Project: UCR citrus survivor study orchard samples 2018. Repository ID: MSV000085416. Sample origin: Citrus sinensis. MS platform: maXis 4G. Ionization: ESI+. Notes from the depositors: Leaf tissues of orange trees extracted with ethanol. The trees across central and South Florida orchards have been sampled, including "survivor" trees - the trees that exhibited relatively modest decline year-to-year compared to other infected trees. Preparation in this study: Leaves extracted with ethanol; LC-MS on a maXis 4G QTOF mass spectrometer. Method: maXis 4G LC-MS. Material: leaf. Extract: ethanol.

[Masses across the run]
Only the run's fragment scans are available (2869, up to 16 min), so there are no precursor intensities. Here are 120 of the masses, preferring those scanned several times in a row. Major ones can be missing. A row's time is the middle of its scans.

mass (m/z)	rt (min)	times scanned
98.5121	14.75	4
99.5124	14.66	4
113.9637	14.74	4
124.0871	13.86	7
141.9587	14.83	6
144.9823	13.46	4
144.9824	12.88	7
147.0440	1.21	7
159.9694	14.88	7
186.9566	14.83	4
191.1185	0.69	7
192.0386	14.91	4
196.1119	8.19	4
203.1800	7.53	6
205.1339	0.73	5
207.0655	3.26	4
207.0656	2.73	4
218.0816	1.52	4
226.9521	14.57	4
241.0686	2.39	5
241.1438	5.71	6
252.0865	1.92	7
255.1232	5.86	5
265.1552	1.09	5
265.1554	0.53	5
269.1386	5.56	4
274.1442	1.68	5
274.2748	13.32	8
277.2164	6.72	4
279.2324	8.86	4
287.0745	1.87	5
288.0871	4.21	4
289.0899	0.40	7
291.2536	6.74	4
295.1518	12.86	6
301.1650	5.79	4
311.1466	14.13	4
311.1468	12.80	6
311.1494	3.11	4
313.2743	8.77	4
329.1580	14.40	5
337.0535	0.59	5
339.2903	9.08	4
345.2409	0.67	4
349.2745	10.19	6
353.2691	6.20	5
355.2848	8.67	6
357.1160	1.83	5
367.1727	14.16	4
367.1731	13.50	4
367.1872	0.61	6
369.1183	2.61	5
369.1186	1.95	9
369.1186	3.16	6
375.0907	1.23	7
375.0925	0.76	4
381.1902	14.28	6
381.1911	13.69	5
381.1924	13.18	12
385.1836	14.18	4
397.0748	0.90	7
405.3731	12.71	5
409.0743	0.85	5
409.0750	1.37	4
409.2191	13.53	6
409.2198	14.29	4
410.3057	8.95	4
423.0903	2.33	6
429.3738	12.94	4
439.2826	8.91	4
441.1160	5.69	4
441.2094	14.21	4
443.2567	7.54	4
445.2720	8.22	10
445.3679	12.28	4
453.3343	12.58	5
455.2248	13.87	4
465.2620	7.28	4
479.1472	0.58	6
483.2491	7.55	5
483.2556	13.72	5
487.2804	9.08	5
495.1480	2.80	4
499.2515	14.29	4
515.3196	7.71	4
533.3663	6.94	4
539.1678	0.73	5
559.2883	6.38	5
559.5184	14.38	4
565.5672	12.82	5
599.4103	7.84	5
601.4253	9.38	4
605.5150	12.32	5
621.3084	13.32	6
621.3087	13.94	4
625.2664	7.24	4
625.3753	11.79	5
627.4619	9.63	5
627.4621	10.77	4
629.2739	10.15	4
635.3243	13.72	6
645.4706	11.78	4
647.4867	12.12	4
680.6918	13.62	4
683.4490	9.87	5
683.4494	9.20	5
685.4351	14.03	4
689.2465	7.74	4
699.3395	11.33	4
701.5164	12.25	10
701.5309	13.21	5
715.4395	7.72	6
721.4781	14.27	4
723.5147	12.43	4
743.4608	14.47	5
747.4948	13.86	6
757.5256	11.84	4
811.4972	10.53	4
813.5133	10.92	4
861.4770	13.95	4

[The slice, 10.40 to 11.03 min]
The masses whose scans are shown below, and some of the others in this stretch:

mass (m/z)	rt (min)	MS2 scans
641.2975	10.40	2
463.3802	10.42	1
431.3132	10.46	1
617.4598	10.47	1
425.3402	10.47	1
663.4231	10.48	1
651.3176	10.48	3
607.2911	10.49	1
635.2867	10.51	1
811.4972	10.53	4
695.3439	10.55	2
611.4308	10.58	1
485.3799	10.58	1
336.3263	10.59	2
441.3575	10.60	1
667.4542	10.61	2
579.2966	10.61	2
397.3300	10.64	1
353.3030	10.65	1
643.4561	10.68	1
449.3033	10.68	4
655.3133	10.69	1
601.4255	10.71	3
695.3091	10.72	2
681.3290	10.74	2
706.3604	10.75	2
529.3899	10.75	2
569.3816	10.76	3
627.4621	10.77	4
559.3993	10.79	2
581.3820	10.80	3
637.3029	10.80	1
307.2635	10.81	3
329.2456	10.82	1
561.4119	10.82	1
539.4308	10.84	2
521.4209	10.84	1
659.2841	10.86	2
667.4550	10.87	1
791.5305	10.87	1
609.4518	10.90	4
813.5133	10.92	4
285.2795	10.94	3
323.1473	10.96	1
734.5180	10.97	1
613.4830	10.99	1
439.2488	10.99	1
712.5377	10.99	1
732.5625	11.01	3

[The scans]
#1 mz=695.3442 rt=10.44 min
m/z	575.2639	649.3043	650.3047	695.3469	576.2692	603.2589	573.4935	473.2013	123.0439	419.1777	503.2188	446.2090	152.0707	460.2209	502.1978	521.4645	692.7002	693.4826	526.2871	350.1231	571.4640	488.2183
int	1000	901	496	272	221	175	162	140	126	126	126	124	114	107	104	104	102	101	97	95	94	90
Small ions: 152.0707 C8H10NO2+, 123.0439 C7H7O2+.

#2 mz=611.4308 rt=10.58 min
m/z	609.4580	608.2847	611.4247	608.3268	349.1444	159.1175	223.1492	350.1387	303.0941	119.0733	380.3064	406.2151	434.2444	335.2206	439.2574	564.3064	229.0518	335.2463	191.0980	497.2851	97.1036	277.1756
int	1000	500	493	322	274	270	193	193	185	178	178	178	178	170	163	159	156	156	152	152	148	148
Small ions: 159.1175 C12H15+.

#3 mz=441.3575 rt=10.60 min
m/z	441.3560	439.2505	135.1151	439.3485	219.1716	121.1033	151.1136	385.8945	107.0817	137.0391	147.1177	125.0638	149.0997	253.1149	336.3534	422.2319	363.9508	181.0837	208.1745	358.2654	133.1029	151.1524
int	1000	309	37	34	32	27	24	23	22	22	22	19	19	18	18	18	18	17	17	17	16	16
Tentative composition C24H50NaO5+. Another ion of the same compound would help confirm this.

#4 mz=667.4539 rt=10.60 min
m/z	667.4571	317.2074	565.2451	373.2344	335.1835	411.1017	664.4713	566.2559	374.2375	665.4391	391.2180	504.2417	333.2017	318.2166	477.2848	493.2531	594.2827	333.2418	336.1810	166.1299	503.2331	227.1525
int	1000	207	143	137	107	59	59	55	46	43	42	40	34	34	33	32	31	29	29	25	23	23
Tentative composition C39H64NaO7+. A better scan would help confirm this.

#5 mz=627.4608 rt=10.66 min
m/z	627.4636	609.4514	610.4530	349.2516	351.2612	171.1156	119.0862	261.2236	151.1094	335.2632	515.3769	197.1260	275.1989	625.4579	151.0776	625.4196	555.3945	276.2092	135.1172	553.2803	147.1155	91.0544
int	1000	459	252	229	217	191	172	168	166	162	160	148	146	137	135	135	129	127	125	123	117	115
Tentative composition C37H64NaO6+.

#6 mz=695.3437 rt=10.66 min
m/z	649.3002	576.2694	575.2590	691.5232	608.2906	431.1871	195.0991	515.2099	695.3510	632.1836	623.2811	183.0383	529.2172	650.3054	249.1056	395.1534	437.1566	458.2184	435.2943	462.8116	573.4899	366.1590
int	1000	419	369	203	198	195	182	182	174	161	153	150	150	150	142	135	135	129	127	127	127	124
Mass differences fit C2H6O to 649.3002.

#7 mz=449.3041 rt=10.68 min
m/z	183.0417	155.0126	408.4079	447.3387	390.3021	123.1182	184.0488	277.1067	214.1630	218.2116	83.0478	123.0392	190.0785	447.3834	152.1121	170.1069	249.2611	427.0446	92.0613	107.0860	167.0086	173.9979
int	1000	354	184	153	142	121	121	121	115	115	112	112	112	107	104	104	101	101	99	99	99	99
Small ions: 107.0860 C8H11+.

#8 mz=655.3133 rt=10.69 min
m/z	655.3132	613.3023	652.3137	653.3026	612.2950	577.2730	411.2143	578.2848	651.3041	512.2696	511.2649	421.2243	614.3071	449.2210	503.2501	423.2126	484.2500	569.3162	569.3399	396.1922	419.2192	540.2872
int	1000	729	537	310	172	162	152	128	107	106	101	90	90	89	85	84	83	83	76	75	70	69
Tentative composition C37H43N4O7+. Another ion of the same compound would help confirm this. (p = 0.50).
Fragment ions:
- 396.1922 C22H26N3O4+
- 411.2143 C20H31N2O7+
- 419.2192 C22H31N2O6+
- 421.2243 C24H29N4O3+
- 423.2126 C21H31N2O7+
- 449.2210 C30H29N2O2+
- 484.2500 C31H34NO4+
- 503.2501 C25H35N4O7+
- 512.2696 C35H34N3O+
- 540.2872 C33H38N3O4+
- 569.3162 C36H43NO5+•
- 578.2848 C32H40N3O7+ (loss of C5H3N)
- 613.3023 C35H41N4O6+ (loss of C2H2O)
- 655.3132 C37H43N4O7+ (precursor)

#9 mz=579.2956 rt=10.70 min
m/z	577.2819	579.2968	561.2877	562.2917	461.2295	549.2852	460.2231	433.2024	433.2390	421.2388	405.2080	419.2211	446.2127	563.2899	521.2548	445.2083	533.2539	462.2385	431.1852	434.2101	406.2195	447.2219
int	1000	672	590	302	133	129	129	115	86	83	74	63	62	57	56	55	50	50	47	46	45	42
C35H39N4O4+; most likely C35H38N4O4 as [M+H]+. No structure assigned.

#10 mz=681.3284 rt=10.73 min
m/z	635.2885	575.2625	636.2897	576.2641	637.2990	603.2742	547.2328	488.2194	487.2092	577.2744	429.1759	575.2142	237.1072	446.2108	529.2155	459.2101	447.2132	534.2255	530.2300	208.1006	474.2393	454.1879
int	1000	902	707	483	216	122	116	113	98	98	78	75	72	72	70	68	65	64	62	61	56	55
Tentative composition C39H45N4O7+.

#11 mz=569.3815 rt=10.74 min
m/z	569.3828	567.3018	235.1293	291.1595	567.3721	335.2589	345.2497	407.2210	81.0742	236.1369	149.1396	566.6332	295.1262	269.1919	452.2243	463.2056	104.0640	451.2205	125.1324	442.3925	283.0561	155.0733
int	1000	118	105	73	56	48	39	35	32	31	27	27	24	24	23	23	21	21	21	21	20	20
Composition C33H54NaO6+; not identified further. Another ion of the same compound would help confirm this.

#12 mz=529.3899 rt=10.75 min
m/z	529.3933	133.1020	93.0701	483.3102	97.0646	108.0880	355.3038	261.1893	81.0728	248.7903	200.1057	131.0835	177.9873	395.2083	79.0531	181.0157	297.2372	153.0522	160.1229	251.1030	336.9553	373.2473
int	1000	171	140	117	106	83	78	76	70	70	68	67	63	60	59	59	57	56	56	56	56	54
Small ions: 97.0646 C6H9O+, 93.0701 C7H9+.

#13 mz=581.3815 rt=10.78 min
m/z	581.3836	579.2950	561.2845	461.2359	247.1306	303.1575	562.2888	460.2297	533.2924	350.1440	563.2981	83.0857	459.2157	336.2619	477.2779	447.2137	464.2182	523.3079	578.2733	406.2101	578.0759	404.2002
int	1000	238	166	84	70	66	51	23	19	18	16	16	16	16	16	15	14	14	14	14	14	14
Tentative composition C34H54NaO6+. Another ion of the same compound would help confirm this.

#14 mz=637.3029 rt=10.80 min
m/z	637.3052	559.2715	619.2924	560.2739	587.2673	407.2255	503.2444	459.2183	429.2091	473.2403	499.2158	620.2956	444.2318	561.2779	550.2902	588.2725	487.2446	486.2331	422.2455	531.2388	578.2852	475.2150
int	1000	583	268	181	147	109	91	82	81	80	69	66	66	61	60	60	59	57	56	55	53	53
Tentative composition C37H41N4O6+. (p = 0.83). Likely class: Tetrapyrroles and derivatives.
Fragment ions:
- 407.2255 C29H29NO+•
- 444.2318 C32H30NO+
- 473.2403 C24H33N4O6+
- 499.2158 C34H29NO3+•
- 531.2388 C33H31N4O3+
- 559.2715 C35H35N4O3+ (loss of C2H6O3)
- 587.2673 C36H35N4O4+
- 619.2924 C37H39N4O5+ (loss of H2O)
- 637.3052 C37H41N4O6+ (precursor)

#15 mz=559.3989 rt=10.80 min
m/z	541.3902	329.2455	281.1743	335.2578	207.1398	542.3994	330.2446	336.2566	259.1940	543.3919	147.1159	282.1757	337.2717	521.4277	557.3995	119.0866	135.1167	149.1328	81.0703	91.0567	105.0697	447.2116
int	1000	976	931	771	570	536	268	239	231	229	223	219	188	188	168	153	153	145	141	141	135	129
Composition C34H55O6+; not identified further. A better scan would help confirm this.

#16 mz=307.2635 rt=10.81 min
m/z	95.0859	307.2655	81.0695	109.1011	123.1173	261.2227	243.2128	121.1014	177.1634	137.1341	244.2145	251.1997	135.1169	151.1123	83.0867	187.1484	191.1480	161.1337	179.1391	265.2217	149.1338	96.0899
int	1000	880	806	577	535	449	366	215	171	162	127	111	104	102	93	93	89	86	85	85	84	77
Mass differences fit C4H8 to 251.1997. Candidate ion formulas, none certain: C20H35O2+, score 0.82. If right, neutral C20H34O2, [M+H]+. Assuming C20H35O2+: assigned ions: 177.1634 C13H21+, 151.1123 C10H15O+, 135.1169 C10H15+, 123.1173 C9H15+, 121.1014 C9H13+, 109.1011 C8H13+, 95.0859 C7H11+, 81.0695 C6H9+.

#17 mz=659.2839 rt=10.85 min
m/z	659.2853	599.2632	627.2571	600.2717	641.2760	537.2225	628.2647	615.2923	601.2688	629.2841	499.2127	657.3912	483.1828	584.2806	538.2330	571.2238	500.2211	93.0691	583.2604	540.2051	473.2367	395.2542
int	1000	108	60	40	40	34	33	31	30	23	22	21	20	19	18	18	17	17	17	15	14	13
Tentative composition C37H40N4NaO6+. Another ion of the same compound would help confirm this. (p = 0.78).
Fragment ions:
- 93.0691 C7H9+
- 537.2225 C30H32N3NaO5+•
- 571.2238 C36H31N2O5+
- 584.2806 C37H36N4O3+•
- 599.2632 C35H36N4NaO4+ (loss of C2H4O2)
- 615.2923 C36H40N4NaO4+ (loss of CO2)
- 627.2571 C36H36N4NaO5+ (loss of CH4O)
- 628.2647 C36H37N4NaO5+•
- 641.2760 C37H38N4NaO5+ (loss of H2O)
- 659.2853 C37H40N4NaO6+ (precursor)

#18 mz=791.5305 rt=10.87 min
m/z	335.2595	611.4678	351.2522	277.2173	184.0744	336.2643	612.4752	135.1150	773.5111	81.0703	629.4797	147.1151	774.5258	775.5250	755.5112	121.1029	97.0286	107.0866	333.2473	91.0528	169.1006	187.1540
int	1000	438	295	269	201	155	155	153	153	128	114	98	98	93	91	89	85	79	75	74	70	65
Tentative composition C45H75O11+. (p = 0.87).
Fragment ions:
- 81.0703 C6H9+
- 97.0286 C5H5O2+
- 107.0866 C8H11+
- 169.1006 C13H13+
- 277.2173 C18H29O2+
- 335.2595 C21H35O3+
- 351.2522 C21H35O4+
- 611.4678 C39H63O5+
- 612.4752 C39H64O5+•
- 629.4797 C39H65O6+
- 755.5112 C45H71O9+ (loss of 2 H2O)
Possible structures for C45H74O11 [M+H]+ (probability):
- oligomycin A, CCC1C=CC=CCC(C)C(O)C(C)(O)C(=O)C(C)C(O)C(C)C(=O)C(C)C(O)C(C)C=CC(=O)OC2C(C)C(CC1)OC1(CCC(C)C(CC(C)O)O1)C2C: 9%
- 21-hydroxy oligomycin C, CCC1C=CC=CCC(C)C(O)C(C)C(=O)C(C)C(O)C(C)C(=O)C(C)C(O)C(C)C=CC(=O)OC2C(C)C(CC1O)OC1(CCC(C)C(CC(C)O)O1)C2C: 4%
- not listed: 87%

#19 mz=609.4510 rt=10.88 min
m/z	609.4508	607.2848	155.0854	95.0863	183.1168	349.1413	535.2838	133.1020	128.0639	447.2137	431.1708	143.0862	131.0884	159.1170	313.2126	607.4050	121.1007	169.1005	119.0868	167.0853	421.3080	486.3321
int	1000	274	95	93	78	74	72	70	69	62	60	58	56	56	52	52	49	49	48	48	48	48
Tentative composition C39H61O5+. A better scan would help confirm this.

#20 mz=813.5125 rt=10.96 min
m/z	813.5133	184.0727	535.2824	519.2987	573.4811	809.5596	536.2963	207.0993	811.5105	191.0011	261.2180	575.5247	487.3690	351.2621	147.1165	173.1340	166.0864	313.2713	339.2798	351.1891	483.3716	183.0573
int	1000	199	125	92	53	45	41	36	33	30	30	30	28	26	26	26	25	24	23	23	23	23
Small ions: 147.1165 C11H15+.

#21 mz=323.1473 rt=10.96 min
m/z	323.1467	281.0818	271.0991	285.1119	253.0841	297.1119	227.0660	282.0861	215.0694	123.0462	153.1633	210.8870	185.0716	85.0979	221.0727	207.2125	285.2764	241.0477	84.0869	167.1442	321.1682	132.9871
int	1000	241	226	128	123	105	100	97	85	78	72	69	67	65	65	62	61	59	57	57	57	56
Small ions: 153.1633 C11H21+.

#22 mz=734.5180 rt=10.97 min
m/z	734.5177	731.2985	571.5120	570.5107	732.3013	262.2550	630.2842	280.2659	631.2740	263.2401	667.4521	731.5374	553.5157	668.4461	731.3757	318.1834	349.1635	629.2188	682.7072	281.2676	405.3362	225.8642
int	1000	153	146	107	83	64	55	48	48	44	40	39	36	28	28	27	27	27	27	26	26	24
Composition C40H73NNaO9+; not identified further. Another ion of the same compound would help confirm this.

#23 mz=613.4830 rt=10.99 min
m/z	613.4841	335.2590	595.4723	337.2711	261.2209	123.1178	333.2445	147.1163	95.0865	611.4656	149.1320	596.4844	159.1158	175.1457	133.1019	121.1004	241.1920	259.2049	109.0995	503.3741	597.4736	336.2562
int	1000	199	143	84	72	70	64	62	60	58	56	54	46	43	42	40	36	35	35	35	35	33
C39H65O5+; most likely C39H64O5 as [M+H]+. No structure assigned. (p = 0.91). Likely class: Glycerolipids. A better scan would help confirm this.
Fragment ions:
- 95.0865 C7H11+
- 121.1004 C9H13+
- 123.1178 C9H15+
- 133.1019 C10H13+
- 147.1163 C11H15+
- 149.1320 C11H17+
- 259.2049 C18H27O+
- 261.2209 C18H29O+
- 335.2590 C21H35O3+
- 503.3741 C31H51O5+
- 595.4723 C39H63O4+ (loss of H2O)
- 613.4841 C39H65O5+ (precursor)

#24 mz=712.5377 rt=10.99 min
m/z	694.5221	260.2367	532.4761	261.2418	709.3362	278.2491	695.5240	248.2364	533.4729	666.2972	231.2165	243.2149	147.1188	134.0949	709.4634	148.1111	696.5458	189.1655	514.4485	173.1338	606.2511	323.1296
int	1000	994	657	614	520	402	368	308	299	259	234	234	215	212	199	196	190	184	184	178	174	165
Composition C40H74NO9+; not identified further.

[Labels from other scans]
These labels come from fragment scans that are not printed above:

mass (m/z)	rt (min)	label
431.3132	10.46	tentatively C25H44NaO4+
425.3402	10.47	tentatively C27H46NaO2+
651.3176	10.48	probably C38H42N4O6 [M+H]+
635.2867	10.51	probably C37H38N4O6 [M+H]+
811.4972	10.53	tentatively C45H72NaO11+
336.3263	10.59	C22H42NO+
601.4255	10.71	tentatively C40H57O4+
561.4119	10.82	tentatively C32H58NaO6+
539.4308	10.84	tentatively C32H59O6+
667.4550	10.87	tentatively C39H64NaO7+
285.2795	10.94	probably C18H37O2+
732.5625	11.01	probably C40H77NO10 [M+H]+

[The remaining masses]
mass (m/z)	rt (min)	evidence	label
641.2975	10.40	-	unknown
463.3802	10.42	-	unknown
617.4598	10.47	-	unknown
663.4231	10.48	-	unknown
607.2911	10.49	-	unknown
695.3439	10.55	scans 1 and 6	unknown
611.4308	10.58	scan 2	unknown
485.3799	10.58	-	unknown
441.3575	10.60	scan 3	tentatively C24H50NaO5+
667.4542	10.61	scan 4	tentatively C39H64NaO7+
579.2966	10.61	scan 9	probably C35H38N4O4 [M+H]+
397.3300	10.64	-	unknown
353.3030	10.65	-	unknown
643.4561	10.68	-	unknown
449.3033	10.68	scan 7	unknown
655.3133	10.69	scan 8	tentatively C37H43N4O7+
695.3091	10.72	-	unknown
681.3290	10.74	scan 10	tentatively C39H45N4O7+
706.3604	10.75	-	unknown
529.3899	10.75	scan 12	unknown
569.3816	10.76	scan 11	probably C33H54NaO6+
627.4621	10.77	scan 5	tentatively C37H64NaO6+
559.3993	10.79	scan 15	probably C34H55O6+
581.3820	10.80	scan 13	tentatively C34H54NaO6+
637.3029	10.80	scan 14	tentatively C37H41N4O6+
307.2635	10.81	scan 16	unknown
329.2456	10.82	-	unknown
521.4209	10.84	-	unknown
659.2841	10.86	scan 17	tentatively C37H40N4NaO6+
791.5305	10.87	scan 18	tentatively C45H75O11+
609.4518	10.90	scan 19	tentatively C39H61O5+
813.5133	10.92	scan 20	unknown
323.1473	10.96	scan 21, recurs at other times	unknown (perhaps background, or a peak's tail)
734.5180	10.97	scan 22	probably C40H73NNaO9+
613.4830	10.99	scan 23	probably C39H64O5 [M+H]+
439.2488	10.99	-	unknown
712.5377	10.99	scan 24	probably C40H74NO9+